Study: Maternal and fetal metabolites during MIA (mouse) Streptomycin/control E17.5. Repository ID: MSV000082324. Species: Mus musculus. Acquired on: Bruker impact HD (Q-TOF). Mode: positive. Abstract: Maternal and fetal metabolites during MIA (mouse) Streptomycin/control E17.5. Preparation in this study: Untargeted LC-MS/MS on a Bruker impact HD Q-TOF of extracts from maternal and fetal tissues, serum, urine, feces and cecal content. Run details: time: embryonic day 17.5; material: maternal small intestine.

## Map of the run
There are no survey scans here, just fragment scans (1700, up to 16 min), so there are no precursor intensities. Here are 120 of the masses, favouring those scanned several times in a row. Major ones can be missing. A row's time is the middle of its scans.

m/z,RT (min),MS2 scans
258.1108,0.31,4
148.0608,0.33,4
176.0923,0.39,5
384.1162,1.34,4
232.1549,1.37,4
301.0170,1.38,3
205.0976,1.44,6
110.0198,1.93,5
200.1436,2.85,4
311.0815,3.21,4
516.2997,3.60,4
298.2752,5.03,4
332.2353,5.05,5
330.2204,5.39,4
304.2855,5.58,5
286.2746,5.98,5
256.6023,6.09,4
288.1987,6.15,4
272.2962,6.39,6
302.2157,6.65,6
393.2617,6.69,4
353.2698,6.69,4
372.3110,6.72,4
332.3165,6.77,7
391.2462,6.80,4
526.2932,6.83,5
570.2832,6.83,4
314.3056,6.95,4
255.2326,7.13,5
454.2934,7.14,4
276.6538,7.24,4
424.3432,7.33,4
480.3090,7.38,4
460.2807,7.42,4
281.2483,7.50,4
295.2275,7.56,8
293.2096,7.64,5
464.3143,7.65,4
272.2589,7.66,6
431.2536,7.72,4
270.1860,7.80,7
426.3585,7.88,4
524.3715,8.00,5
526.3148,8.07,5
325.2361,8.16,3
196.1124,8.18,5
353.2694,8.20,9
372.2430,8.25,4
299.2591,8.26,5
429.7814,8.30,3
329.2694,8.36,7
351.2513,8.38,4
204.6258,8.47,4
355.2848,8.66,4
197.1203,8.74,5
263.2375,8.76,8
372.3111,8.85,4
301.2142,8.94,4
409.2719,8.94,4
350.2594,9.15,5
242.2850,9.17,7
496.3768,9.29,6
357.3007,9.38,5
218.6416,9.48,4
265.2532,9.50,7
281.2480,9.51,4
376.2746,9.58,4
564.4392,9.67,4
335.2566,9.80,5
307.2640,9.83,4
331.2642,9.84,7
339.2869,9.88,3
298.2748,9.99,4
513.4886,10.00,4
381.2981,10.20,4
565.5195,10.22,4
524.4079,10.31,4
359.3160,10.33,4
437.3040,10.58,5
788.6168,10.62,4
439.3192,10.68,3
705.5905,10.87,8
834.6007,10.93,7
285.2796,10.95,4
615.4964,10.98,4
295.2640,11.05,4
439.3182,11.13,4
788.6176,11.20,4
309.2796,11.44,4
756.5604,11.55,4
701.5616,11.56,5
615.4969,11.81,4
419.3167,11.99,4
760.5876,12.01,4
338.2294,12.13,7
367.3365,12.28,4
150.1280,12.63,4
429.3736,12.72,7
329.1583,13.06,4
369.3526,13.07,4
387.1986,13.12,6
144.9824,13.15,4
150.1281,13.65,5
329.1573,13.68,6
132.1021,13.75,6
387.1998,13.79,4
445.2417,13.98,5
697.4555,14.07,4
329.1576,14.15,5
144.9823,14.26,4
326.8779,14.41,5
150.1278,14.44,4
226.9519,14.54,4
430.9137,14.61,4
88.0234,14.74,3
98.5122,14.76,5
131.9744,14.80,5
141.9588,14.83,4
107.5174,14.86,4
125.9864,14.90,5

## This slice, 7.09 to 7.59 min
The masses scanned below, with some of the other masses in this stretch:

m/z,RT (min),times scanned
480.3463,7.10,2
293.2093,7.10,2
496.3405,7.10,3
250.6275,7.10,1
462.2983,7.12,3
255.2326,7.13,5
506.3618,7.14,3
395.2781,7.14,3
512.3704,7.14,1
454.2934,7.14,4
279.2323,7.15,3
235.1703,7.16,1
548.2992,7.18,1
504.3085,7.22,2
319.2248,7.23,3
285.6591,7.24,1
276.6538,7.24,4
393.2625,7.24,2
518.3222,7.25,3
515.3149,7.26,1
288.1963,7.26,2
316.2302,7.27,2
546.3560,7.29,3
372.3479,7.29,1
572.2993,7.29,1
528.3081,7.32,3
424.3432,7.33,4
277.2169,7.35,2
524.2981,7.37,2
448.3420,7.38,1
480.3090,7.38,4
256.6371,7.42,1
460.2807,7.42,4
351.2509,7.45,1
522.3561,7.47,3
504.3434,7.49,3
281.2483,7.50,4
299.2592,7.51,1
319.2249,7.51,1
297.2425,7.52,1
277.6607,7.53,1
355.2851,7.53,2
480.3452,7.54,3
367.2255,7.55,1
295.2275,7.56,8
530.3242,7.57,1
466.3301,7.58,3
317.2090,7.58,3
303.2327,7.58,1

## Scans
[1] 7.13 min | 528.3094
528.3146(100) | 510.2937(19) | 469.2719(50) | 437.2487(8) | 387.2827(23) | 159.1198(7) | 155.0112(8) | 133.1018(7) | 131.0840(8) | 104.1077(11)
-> Small ions: 133.1018 C10H13+, 104.1077 C5H14NO+.

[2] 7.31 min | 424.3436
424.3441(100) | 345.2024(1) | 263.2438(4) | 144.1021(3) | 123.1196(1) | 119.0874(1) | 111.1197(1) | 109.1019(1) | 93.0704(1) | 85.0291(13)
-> Fragments are those of a acylcarnitine. Mass fits CAR 18:2, C25H45NO4, as [M+H]+. The chain is known only by its carbons and double bonds.
Fragment ions: m/z 85.0291 C4H5O2+; m/z 93.0704 C7H9+; m/z 109.1019 C8H13+; m/z 144.1021 C7H14NO2+; m/z 424.3441 precursor

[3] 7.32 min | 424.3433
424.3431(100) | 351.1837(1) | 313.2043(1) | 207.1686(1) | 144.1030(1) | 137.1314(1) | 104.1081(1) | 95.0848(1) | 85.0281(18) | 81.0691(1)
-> Level 3: CAR 18:2 | C25H45NO4 | [M+H]+. Double-bond position and branching are not determined.
Fragment ions: m/z 81.0691 C6H9+; m/z 85.0281 C4H5O2+; m/z 95.0848 C7H11+; m/z 104.1081 C5H14NO+; m/z 144.1030 C7H14NO2+; m/z 424.3431 precursor

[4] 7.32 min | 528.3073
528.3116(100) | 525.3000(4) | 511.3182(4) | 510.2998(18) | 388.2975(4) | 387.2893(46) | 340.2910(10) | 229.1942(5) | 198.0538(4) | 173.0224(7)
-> lysophosphatidylethanolamine; LPE 22:5; C27H46NO7P; [M+H]+.
Fragment ions: m/z 198.0538 C5H13NO5P+; m/z 387.2893 C25H39O3+ loss of C2H8NO4P; m/z 388.2975 C21H43NO3P+ loss of C6H4O4; m/z 510.2998 C27H45NO6P+ loss of H2O; m/z 528.3116 precursor

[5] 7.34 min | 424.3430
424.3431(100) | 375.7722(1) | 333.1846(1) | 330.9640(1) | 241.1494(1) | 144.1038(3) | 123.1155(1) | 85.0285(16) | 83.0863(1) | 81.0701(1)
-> Composition C25H46NO4+; not identified further. Class: Fatty Acyls.
Fragment ions: m/z 81.0701 C6H9+; m/z 83.0863 C6H11+; m/z 85.0285 C4H5O2+; m/z 424.3431 precursor

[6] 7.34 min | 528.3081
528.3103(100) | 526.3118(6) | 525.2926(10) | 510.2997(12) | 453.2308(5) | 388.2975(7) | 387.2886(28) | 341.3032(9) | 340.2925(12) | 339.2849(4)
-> Lipid: LPE 22:5 (C27H46NO7P, [M+H]+). The chain is known only by its carbons and double bonds.
Fragment ions: m/z 387.2886 C25H39O3+ loss of C2H8NO4P; m/z 388.2975 C21H43NO3P+ loss of C6H4O4; m/z 510.2997 C27H45NO6P+ loss of H2O; m/z 528.3103 precursor

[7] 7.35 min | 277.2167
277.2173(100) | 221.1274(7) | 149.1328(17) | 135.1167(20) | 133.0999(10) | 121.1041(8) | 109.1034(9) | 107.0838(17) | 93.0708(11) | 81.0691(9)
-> Composition C18H29O2+; not identified further.

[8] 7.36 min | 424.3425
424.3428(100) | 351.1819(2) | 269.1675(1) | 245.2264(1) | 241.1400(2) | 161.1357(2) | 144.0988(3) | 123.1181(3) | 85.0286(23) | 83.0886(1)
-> Composition C25H46NO4+; not identified further.
Fragment ions: m/z 85.0286 C4H5O2+; m/z 245.2264 C18H29+ loss of C7H17NO4; m/z 424.3428 precursor

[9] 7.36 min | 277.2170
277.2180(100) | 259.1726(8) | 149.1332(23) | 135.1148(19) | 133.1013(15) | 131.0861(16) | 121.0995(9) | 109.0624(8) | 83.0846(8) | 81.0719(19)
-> Composition C18H29O2+; not identified further.

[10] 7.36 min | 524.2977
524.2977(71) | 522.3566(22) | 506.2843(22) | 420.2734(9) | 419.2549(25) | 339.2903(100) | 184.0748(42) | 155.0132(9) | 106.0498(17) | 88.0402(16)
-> C24H47NO9P+; most likely C24H46NO9P as [M+H]+. No structure assigned.
Fragment ions: m/z 88.0402 C3H6NO2+; m/z 106.0498 C3H8NO3+; m/z 339.2903 C21H39O3+ loss of C3H8NO6P; m/z 419.2549 C21H40O6P+ loss of C3H7NO3; m/z 420.2734 C24H38NO5+

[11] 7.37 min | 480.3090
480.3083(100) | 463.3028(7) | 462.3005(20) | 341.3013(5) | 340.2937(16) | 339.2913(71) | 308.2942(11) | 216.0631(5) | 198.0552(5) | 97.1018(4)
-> lysophosphatidylethanolamine; LPE 18:1; C23H46NO7P; [M+H]+.
Fragment ions: m/z 97.1018 C7H13+; m/z 216.0631 C5H15NO6P+; m/z 308.2942 C20H38NO+ loss of C3H9O6P; m/z 462.3005 C23H45NO6P+ loss of H2O; m/z 480.3083 precursor

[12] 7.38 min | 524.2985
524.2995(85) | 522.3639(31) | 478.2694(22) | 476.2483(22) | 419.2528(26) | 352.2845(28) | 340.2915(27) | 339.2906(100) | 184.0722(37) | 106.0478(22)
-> Probably LPS 18:1, C24H46NO9P, as [M+H]+.

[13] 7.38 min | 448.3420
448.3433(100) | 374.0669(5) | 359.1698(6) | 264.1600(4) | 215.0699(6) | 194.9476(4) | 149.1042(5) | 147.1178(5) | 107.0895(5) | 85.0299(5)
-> Ion formula probably C27H46NO4+.

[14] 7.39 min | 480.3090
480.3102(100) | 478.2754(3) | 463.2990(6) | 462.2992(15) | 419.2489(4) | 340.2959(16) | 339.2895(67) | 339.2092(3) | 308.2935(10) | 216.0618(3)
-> Lipid: LPE 18:1 (C23H46NO7P, [M+H]+).
Fragment ions: m/z 339.2895 C21H39O3+ loss of C2H8NO4P; m/z 462.2992 C23H45NO6P+ loss of H2O; m/z 480.3102 precursor

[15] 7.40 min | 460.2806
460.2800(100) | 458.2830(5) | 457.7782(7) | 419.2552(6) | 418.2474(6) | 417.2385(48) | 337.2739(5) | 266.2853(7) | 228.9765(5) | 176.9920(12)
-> A weak lead: LPE O-16:1, C21H44NO6P, [M+Na]+.
Fragment ions: m/z 176.9920 C3H7NaO5P+; m/z 266.2853 C18H36N+ loss of C3H8NaO6P; m/z 417.2385 C19H39NaO6P+ loss of C2H5N; m/z 460.2800 precursor

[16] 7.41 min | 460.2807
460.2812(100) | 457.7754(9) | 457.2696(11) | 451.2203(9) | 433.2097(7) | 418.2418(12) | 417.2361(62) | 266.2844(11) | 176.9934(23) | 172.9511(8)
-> Ion formula probably C21H44NNaO6P+.

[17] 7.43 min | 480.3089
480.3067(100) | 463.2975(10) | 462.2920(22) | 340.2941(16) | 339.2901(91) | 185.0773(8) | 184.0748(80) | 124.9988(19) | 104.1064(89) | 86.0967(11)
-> Composition C23H47NO7P+; not identified further. A better scan would help confirm this.
Fragment ions: m/z 86.0967 C5H12N+; m/z 104.1064 C5H14NO+; m/z 339.2901 C21H39O3+ loss of C2H8NO4P; m/z 480.3067 precursor

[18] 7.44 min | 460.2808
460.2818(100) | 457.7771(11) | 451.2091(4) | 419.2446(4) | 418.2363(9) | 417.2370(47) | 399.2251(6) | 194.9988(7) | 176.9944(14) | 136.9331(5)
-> A weak lead: LPE O-16:1, C21H44NO6P, [M+Na]+.

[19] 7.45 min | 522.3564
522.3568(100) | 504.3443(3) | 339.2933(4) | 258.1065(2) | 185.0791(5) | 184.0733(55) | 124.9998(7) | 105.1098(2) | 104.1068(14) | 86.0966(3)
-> Level 3: LPC 18:1 | C26H52NO7P | [M+H]+. The chain is known only by its carbons and double bonds.
Fragment ions: m/z 86.0966 C5H12N+; m/z 104.1068 C5H14NO+; m/z 124.9998 C2H6O4P+; m/z 184.0733 C5H15NO4P+; m/z 504.3443 C26H51NO6P+ loss of H2O; m/z 522.3568 precursor

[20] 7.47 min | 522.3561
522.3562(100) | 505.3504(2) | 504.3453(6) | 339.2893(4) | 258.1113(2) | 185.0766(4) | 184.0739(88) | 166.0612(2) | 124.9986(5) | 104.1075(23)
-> [M+H]+ of LPC 18:1, C26H52NO7P (rule-based lipid annotation). The chain is known only by its carbons and double bonds.
Fragment ions: m/z 104.1075 C5H14NO+; m/z 184.0739 C5H15NO4P+; m/z 339.2893 C21H39O3+ loss of C5H14NO4P; m/z 504.3453 C26H51NO6P+ loss of H2O; m/z 522.3562 precursor

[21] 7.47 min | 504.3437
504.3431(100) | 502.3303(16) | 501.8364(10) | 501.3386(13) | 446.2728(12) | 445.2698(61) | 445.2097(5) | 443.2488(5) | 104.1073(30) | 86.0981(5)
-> A weak lead: LPC O-16:0, C24H52NO6P, [M+Na]+. A better scan would help confirm this.
Fragment ions: m/z 104.1073 C5H14NO+; m/z 445.2698 C21H43NaO6P+ loss of C3H9N; m/z 504.3431 precursor

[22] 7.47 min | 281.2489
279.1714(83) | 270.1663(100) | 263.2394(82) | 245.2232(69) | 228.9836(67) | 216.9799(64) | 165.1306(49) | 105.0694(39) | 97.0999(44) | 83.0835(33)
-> Composition C18H33O2+; not identified further. A better scan would help confirm this. Much of the strong signal is not assigned to this ion.

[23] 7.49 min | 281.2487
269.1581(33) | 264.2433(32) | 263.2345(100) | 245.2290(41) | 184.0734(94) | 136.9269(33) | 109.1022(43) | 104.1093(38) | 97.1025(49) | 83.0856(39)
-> Small ions: 83.0856 C6H11+.

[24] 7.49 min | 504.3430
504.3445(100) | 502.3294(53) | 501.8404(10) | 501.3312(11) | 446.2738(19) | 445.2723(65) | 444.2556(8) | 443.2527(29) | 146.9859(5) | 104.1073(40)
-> Composition C24H52NNaO6P+; not identified further. A better scan would help confirm this.

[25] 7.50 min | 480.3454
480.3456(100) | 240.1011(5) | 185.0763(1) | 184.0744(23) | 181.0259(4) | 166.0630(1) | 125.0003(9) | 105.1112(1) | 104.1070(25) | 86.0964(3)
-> Composition C24H51NO6P+; not identified further. Class: Glycerophospholipids.
Fragment ions: m/z 86.0964 C5H12N+; m/z 104.1070 C5H14NO+; m/z 125.0003 C2H6O4P+; m/z 166.0630 C5H13NO3P+; m/z 181.0259 C5H10O5P+; m/z 184.0744 C5H15NO4P+; m/z 480.3456 precursor

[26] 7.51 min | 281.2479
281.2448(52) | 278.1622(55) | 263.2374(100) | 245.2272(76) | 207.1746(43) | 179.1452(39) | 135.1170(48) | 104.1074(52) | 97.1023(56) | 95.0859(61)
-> Neutral losses: H2O to 263.2374, 2 H2O to 245.2272. Small ions: 135.1170 C10H15+, 95.0859 C7H11+.

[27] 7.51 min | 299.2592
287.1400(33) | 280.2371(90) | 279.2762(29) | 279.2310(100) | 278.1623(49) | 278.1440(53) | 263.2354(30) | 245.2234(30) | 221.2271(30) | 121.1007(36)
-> Ion formula probably C18H35O3+. Much of the strong signal is not assigned to this ion.

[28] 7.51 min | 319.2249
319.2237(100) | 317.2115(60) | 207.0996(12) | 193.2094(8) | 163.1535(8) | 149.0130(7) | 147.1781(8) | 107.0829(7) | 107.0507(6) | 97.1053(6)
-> Composition C18H32NaO3+; not identified further. This ion alone may not settle the call.

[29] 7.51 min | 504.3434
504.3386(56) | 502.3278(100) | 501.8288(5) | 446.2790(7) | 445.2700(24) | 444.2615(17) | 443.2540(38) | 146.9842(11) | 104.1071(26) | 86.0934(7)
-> Candidate ion formulas, none certain: C24H52NNaO6P+, score 0.52. If right, neutral C24H52NO6P, [M+Na]+. Assuming C24H52NNaO6P+: fragments: 445.2700 C21H43NaO6P+, 146.9842 C4H4O4P+, 104.1071 C5H14NO+. Neutral losses: C3H9N to 445.2700.

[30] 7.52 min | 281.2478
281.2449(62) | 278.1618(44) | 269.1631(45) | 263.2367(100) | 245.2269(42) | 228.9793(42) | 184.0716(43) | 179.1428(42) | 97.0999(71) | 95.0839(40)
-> Neutral losses: H2O to 263.2367, 2 H2O to 245.2269.

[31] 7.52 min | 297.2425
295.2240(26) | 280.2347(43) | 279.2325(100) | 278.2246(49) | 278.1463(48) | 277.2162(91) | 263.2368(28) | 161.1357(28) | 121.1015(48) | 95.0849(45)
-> Composition C18H33O3+; not identified further.

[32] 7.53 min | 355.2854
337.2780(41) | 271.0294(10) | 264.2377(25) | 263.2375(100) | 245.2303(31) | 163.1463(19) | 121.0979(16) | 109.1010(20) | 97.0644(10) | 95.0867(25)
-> Probably MG 18:2, C21H38O4, as [M+H]+.

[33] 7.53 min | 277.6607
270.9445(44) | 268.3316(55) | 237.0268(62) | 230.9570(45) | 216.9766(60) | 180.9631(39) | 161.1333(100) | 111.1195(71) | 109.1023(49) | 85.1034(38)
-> No confident match or formula.

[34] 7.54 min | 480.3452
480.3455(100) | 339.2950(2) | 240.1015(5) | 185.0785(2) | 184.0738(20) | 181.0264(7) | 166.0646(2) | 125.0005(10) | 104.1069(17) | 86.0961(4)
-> C24H51NO6P+; most likely C24H50NO6P as [M+H]+. No structure assigned.
Fragment ions: m/z 86.0961 C5H12N+; m/z 104.1069 C5H14NO+; m/z 125.0005 C2H6O4P+; m/z 181.0264 C5H10O5P+; m/z 184.0738 C5H15NO4P+; m/z 480.3455 precursor

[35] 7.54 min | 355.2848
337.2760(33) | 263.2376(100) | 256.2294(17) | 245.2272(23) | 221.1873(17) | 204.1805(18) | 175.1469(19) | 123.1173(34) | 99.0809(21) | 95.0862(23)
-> Composition C21H39O4+; not identified further.

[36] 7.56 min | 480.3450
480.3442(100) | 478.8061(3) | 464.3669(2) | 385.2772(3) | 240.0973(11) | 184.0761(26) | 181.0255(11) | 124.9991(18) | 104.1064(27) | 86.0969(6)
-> C24H51NO6P+; most likely C24H50NO6P as [M+H]+. No structure assigned. A better scan would help confirm this.
Fragment ions: m/z 86.0969 C5H12N+; m/z 104.1064 C5H14NO+; m/z 124.9991 C2H6O4P+; m/z 181.0255 C5H10O5P+; m/z 480.3442 precursor

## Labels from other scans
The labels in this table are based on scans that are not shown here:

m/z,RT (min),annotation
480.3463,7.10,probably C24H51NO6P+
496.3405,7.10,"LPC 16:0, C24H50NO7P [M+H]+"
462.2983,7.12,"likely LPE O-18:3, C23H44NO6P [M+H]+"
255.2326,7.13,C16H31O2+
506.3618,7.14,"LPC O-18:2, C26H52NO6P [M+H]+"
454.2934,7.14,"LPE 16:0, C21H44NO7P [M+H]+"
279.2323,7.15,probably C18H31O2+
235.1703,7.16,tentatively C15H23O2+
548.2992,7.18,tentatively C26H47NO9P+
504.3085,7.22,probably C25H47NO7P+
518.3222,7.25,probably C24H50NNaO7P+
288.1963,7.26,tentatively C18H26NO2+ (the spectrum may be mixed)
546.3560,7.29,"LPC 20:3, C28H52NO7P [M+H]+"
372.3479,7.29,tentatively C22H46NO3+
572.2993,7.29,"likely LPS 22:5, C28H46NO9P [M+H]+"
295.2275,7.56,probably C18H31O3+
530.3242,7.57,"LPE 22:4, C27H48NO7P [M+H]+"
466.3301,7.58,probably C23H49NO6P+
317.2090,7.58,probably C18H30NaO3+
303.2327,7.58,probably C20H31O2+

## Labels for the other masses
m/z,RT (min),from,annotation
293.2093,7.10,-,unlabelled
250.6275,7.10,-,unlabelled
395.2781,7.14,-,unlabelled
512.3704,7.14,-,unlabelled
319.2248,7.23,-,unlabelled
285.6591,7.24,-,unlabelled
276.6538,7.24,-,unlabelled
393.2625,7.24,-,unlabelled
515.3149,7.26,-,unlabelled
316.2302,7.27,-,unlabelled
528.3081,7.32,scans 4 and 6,"LPE 22:5, C27H46NO7P [M+H]+"
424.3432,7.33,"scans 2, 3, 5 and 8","CAR 18:2, C25H45NO4 [M+H]+"
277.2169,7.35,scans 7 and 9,probably C18H29O2+
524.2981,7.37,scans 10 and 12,"likely LPS 18:1, C24H46NO9P [M+H]+"
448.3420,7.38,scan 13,tentatively C27H46NO4+
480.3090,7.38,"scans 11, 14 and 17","LPE 18:1, C23H46NO7P [M+H]+"
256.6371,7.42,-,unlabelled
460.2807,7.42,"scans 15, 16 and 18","tentatively LPE O-16:1, C21H44NO6P [M+Na]+"
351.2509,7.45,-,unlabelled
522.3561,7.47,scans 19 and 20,"LPC 18:1, C26H52NO7P [M+H]+"
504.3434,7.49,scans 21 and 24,"tentatively LPC O-16:0, C24H52NO6P [M+Na]+"
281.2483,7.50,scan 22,probably C18H33O2+ (the spectrum may be mixed)
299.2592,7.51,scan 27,tentatively C18H35O3+ (the spectrum may be mixed)
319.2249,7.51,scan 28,probably C18H32NaO3+
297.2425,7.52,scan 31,probably C18H33O3+
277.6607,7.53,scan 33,unlabelled
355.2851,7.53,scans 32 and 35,"likely MG 18:2, C21H38O4 [M+H]+"
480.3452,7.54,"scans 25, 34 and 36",probably C24H50NO6P [M+H]+
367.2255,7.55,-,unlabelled